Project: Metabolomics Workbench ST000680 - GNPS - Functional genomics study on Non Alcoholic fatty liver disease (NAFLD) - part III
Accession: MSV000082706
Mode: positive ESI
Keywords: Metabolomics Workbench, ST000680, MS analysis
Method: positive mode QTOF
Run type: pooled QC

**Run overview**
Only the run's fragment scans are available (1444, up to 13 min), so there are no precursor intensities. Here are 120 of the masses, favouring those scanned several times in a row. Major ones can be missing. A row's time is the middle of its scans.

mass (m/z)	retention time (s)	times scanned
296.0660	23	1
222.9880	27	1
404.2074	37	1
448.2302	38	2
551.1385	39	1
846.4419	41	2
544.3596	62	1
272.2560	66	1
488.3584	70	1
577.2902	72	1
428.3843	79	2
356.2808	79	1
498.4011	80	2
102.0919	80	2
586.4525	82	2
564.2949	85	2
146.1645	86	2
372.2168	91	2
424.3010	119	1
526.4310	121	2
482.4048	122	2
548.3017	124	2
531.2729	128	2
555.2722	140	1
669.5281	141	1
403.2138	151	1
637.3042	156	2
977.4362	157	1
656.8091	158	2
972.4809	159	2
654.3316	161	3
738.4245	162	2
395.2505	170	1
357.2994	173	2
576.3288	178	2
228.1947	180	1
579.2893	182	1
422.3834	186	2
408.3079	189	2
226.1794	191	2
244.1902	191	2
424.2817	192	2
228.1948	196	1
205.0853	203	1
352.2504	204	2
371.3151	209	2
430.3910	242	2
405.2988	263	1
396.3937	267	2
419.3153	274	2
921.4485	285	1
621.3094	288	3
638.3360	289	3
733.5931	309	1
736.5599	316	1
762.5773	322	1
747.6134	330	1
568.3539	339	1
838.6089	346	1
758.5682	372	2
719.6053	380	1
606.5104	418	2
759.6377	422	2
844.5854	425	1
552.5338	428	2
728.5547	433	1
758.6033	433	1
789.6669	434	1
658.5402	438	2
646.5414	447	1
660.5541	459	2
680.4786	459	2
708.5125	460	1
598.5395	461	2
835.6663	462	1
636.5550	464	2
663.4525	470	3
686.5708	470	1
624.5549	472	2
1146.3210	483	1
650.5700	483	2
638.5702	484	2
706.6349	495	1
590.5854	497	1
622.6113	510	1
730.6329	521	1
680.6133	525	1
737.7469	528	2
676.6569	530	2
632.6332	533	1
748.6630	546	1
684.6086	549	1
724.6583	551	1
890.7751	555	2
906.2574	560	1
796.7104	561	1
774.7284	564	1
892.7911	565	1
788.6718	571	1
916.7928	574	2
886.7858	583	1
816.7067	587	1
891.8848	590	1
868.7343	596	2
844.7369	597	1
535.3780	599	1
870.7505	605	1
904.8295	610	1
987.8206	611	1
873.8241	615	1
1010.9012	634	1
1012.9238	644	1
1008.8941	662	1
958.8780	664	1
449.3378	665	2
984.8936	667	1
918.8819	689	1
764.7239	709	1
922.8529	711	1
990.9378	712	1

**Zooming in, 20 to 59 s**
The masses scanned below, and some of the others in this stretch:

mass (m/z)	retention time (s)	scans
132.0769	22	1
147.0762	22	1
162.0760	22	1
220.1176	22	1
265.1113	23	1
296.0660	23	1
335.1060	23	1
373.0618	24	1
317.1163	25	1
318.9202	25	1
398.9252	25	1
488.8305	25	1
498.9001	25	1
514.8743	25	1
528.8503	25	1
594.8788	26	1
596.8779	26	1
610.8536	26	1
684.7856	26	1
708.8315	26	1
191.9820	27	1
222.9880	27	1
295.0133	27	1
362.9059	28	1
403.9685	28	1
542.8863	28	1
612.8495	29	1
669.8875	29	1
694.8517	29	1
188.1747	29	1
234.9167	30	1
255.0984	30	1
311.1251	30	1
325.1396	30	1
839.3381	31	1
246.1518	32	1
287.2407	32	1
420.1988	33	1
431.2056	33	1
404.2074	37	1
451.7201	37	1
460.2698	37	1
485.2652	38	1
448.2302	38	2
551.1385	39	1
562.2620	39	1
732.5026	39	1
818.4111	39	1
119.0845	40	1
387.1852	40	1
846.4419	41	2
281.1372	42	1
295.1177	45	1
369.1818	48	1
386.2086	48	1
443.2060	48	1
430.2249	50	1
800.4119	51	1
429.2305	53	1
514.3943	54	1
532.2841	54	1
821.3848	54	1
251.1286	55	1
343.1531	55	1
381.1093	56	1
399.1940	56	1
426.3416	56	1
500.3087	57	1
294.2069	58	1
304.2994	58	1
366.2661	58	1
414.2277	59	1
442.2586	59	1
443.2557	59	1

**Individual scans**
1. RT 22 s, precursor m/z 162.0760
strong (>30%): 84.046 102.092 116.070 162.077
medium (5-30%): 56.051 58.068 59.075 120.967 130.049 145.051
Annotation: Likely formula C6H11NO4 ([M+H]+, ion C6H12NO4+). Estimated probability 0.98. Likely class: Carboxylic acids and derivatives.
Peaks:
- m/z 84.046 C4H6NO+ (C2H6O3 lost)
- m/z 116.070 C5H10NO2+ (CH2O2 lost)
- m/z 130.049 C5H8NO3+ (CH4O lost)
- m/z 145.051 C6H9O4+ (NH3 lost)
- m/z 162.077 C6H12NO4+ (precursor)
Possible structures for C6H11NO4 [M+H]+ (probability):
- Glutamic acid gamma methyl ester, COC(=O)CCC(N)C(=O)O (24%)
- something else (76%)

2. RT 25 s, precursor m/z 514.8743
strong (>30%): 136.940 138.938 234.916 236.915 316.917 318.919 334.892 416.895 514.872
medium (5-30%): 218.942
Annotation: Likely inorganic or metal-containing ion. Estimated probability 0.80.

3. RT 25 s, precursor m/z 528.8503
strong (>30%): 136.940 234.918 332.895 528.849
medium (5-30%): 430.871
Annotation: Likely inorganic or metal-containing ion. Estimated probability 0.80.

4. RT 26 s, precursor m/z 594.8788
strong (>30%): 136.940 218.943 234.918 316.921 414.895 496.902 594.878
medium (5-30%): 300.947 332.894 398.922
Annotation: Likely inorganic or metal-containing ion. Estimated probability 0.80.

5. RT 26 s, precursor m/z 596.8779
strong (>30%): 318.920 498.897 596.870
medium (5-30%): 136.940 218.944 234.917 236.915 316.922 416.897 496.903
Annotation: Likely inorganic or metal-containing ion. Estimated probability 0.80.

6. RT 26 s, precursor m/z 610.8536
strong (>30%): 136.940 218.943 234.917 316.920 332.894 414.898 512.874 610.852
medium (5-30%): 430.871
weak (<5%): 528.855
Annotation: Likely inorganic or metal-containing ion. Estimated probability 0.80.

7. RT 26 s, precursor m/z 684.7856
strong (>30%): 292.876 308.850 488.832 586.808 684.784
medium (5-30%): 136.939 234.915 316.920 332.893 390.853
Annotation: Likely inorganic or metal-containing ion. Estimated probability 0.80.

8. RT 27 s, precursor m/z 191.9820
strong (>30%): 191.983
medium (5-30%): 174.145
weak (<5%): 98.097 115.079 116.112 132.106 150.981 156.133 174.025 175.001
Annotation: No confident match or formula.

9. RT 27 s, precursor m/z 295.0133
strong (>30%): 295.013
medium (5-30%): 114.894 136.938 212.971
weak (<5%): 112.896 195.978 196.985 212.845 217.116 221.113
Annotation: Likely inorganic or metal-containing ion. Estimated probability 0.80.

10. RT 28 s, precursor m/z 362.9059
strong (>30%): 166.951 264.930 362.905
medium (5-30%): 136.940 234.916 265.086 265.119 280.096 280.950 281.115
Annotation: Likely inorganic or metal-containing ion. Estimated probability 0.80.

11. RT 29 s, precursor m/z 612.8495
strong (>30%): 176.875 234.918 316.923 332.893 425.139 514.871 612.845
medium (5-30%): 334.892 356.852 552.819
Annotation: Likely inorganic or metal-containing ion. This scan alone may not settle the call. Estimated probability 0.75.

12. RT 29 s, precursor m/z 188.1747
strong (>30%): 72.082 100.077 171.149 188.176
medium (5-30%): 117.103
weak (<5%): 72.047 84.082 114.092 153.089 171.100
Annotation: Composition C9H22N3O+; not identified further. Estimated probability 0.98. Likely class: Carboximidic acids and derivatives. This scan alone may not settle the call.
Peaks:
- m/z 100.077 C5H10NO+ (C4H12N2 lost)
- m/z 114.092 C6H12NO+ (C3H10N2 lost)
- m/z 117.103 C5H13N2O+ (C4H9N lost)
- m/z 171.149 C9H19N2O+ (NH3 lost)
- m/z 188.176 C9H22N3O+ (precursor)

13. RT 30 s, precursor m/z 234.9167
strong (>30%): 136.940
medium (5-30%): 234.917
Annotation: Reads as salt cluster ion (C2H6O6PK2+). This scan alone may not settle the call. Estimated probability 0.95.

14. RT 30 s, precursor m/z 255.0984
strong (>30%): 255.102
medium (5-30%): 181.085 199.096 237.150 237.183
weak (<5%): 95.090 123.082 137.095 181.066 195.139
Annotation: Unassigned.

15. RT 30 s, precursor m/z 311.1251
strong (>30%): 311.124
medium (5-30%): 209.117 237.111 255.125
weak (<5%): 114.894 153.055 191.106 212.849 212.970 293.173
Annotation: By mass alone: 153.055 C8H9O3+.

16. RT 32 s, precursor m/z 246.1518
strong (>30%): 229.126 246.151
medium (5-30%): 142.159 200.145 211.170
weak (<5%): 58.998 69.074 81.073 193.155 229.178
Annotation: [M+H]+ of C12H23NO2S; best candidate, uncertain: 2-octyl-1,3-thiazolidine-4-carboxylic acid, CCCCCCCCC1NC(C(=O)O)CS1. Estimated probability 0.66.
Peaks:
- m/z 142.159 C9H20N+ (C3H4O2S lost)
- m/z 229.126 C12H21O2S+ (NH3 lost)
- m/z 246.151 C12H24NO2S+ (precursor)
Possible structures for C12H23NO2S [M+H]+ (probability):
- 2-octyl-1,3-thiazolidine-4-carboxylic acid, CCCCCCCCC1NC(C(=O)O)CS1 (66%)
- something else (34%)

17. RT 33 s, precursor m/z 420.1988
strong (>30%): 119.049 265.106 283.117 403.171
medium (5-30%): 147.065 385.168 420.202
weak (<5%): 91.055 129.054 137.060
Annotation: Formula candidates: C20H31NNaO7+ 0.29; C17H30N3O9+ 0.19.

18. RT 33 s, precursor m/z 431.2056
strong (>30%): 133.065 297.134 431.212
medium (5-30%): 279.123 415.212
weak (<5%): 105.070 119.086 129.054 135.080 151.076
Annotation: Formula candidates: C24H31O7+ 0.70. The first would be C24H30O7 as [M+H]+. If C24H31O7+: fragments: 297.134 C15H21O6+, 279.123 C15H19O5+, 133.065 C9H9O+.

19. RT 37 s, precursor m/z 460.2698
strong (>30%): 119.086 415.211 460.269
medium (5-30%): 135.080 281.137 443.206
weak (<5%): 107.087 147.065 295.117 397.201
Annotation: Ion formula probably C26H38NO6+. Estimated probability 0.59.
Peaks:
- m/z 119.086 C9H11+
- m/z 135.080 C9H11O+
- m/z 281.137 C15H21O5+ (C11H17NO lost)
- m/z 415.211 C24H31O6+ (C2H7N lost)
- m/z 460.269 C26H38NO6+ (precursor)

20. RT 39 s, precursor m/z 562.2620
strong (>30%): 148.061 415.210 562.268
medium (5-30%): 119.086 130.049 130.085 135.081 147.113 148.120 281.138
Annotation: By mass alone: 135.081 C9H11O+, 130.049 C5H8NO3+, 119.086 C9H11+.

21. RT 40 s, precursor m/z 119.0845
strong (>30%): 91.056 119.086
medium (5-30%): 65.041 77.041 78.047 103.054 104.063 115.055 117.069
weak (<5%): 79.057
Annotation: By mass alone: 103.054 C8H7+.

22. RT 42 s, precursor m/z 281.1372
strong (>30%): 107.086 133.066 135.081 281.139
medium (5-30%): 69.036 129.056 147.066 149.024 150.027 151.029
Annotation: Likely formula C15H20O5 ([M+H]+, ion C15H21O5+). Estimated probability 0.75.
Peaks:
- m/z 107.086 C8H11+ (C7H10O5 lost)
- m/z 129.056 C6H9O3+ (C9H12O2 lost)
- m/z 133.066 C9H9O+ (C6H12O4 lost)
- m/z 135.081 C9H11O+ (C6H10O4 lost)
- m/z 147.066 C6H11O4+ (C9H10O lost)
- m/z 149.024 C8H5O3+ (C7H16O2 lost)
- m/z 281.139 C15H21O5+ (precursor)

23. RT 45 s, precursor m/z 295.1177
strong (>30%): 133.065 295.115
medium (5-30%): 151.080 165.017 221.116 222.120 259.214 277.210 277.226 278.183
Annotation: Ion formula probably C15H19O6+. This scan alone may not settle the call.

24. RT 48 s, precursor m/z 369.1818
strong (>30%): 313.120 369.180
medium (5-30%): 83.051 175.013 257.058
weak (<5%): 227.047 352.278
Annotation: Formula candidates: C18H29N2O4S+ 0.10. Losses from the precursor: C4H8 to 313.120.

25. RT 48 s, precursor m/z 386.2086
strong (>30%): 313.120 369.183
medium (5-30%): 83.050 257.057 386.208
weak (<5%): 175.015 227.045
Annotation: Ion formula probably C19H33NO5P+. Estimated probability 0.57.
Peaks:
- m/z 83.050 C5H7O+
- m/z 175.015 C6H8O4P+
- m/z 257.057 C11H14O5P+ (C8H19N lost)
- m/z 313.120 C15H22O5P+ (C4H11N lost)
- m/z 369.183 C19H30O5P+ (NH3 lost)
- m/z 386.208 C19H33NO5P+ (precursor)

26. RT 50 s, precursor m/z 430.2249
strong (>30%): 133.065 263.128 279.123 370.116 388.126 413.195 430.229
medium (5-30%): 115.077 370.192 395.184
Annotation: Unknown.

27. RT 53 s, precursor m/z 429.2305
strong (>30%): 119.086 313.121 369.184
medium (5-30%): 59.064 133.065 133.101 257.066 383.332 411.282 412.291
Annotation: By mass alone: 133.101 C10H13+, 119.086 C9H11+.

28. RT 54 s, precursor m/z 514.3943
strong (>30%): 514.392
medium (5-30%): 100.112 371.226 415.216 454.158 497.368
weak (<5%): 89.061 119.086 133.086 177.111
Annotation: Ion formula probably C25H56NO9+. Estimated probability 0.81.
Peaks:
- m/z 119.086 C9H11+
- m/z 133.086 C6H13O3+
- m/z 371.226 C16H35O9+ (C9H21N lost)
- m/z 497.368 C25H53O9+ (NH3 lost)
- m/z 514.392 C25H56NO9+ (precursor)

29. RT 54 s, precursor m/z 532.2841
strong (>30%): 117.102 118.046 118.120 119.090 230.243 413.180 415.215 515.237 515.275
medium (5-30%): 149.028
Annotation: By mass alone: 117.102 C5H13N2O+.

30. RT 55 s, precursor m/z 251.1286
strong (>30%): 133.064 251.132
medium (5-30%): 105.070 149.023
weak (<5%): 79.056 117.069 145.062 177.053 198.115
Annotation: Likely formula C14H18O4 ([M+H]+, ion C14H19O4+). Estimated probability 0.81. Likely class: Benzene and substituted derivatives.
Peaks:
- m/z 105.070 C8H9+ (C6H10O4 lost)
- m/z 133.064 C9H9O+ (C5H10O3 lost)
- m/z 149.023 C8H5O3+ (C6H14O lost)

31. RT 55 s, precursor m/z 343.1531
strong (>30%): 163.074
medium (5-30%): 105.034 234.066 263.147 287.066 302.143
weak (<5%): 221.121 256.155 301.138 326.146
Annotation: [M+H]+ of C20H22O5; probably Di(propylene glycol) dibenzoate, CC(COCC(C)OC(=O)c1ccccc1)OC(=O)c1ccccc1 or a near isomer. This scan alone may not settle the call. Estimated probability 0.71.
Peaks:
- m/z 105.034 C7H5O+
- m/z 163.074 C10H11O2+ (C10H12O3 lost)
Possible structures for C20H22O5 [M+H]+ (probability):
- Di(propylene glycol) dibenzoate, CC(COCC(C)OC(=O)c1ccccc1)OC(=O)c1ccccc1 (30%)
- 3-(3-benzoyloxypropoxy)propyl benzoate, O=C(OCCCOCCCOC(=O)c1ccccc1)c1ccccc1 (3%)
- 2-(2-benzoyloxypropoxy)propyl benzoate, CC(COC(=O)c1ccccc1)OCC(C)OC(=O)c1ccccc1 (3%)
- something else (64%)

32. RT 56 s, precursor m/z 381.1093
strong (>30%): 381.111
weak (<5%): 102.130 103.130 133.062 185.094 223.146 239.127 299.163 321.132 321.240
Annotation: Elutes with scan 31, and together they fit one molecule, C20H22O5, as [M+H]+ there and [M+K]+ here. The ion is then C20H22KO5+.

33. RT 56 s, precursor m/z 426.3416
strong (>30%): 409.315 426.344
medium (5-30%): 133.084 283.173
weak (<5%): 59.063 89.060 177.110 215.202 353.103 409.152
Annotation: Likely formula C21H44O7 ([M+NH4]+, ion C21H48NO7+). Estimated probability 0.90.
Peaks:
- m/z 89.060 C4H9O2+
- m/z 215.202 C13H27O2+
- m/z 409.315 C21H45O7+ (NH3 lost)
- m/z 426.344 C21H48NO7+ (precursor)
Possible structures for C21H44O7 [M+NH4]+ (probability):
- CCCCCCCCCOCCOCCOCCOCCOCCOCCO (45%)
- something else (55%)

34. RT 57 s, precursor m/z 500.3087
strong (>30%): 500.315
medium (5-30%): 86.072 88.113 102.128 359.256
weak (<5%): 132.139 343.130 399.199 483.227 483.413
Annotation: By mass alone: 132.139 C7H18NO+, 102.128 C6H16N+, 88.113 C5H14N+.

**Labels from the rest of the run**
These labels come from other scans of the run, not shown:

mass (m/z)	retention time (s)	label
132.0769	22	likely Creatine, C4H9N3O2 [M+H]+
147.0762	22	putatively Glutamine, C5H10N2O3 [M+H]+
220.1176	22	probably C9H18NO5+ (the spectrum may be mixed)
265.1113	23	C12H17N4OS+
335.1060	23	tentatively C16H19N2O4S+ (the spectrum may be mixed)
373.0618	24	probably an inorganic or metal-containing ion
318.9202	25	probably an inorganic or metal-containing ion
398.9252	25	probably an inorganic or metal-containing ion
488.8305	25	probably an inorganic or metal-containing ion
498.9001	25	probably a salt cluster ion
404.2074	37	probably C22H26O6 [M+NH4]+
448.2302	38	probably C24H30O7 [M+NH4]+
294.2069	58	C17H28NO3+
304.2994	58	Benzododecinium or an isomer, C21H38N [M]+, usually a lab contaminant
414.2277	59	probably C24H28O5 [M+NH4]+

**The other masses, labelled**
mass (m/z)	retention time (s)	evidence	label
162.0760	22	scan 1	probably C6H11NO4 [M+H]+
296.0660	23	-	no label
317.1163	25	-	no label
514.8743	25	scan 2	probably an inorganic or metal-containing ion
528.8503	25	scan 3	probably an inorganic or metal-containing ion
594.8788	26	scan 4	probably an inorganic or metal-containing ion
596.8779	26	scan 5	probably an inorganic or metal-containing ion
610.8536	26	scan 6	probably an inorganic or metal-containing ion
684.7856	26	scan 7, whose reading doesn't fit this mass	no label
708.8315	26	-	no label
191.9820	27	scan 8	no label
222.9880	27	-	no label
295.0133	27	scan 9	probably an inorganic or metal-containing ion
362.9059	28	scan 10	probably an inorganic or metal-containing ion
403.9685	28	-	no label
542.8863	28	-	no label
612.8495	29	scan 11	probably an inorganic or metal-containing ion
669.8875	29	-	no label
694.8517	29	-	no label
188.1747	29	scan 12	probably C9H22N3O+
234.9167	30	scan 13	probably a salt cluster ion
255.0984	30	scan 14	no label
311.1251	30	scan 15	no label
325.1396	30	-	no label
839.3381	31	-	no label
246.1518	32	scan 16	tentatively 2-octyl-1,3-thiazolidine-4-carboxylic acid, C12H23NO2S [M+H]+
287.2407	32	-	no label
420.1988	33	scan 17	no label
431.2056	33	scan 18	no label
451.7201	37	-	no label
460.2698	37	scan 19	tentatively C26H38NO6+
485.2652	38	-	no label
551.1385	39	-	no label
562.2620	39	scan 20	no label
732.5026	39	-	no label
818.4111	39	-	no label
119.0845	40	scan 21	no label
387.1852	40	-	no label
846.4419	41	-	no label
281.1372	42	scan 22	probably C15H20O5 [M+H]+
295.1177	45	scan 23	tentatively C15H19O6+
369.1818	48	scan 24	no label
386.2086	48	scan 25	tentatively C19H33NO5P+
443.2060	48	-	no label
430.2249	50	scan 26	no label
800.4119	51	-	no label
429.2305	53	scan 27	no label
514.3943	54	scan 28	tentatively C25H56NO9+
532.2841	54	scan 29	no label
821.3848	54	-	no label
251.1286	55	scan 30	probably C14H18O4 [M+H]+
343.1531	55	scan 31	likely Di(propylene glycol) dibenzoate or an isomer, C20H22O5 [M+H]+, usually a lab contaminant
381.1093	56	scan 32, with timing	probably [M+K]+ of the molecule that gives 343.1531 (likely Di(propylene glycol) dibenzoate or an isomer), usually a lab contaminant
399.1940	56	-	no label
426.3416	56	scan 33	probably C21H44O7 [M+NH4]+
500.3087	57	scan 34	no label
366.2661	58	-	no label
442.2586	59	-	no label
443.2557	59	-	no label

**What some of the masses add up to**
- At 55 s, 2 masses probably come from one molecule, likely Di(propylene glycol) dibenzoate or an isomer (C20H22O5), usually a lab contaminant: 343.1531 [M+H]+ and 381.1093 [M+K]+.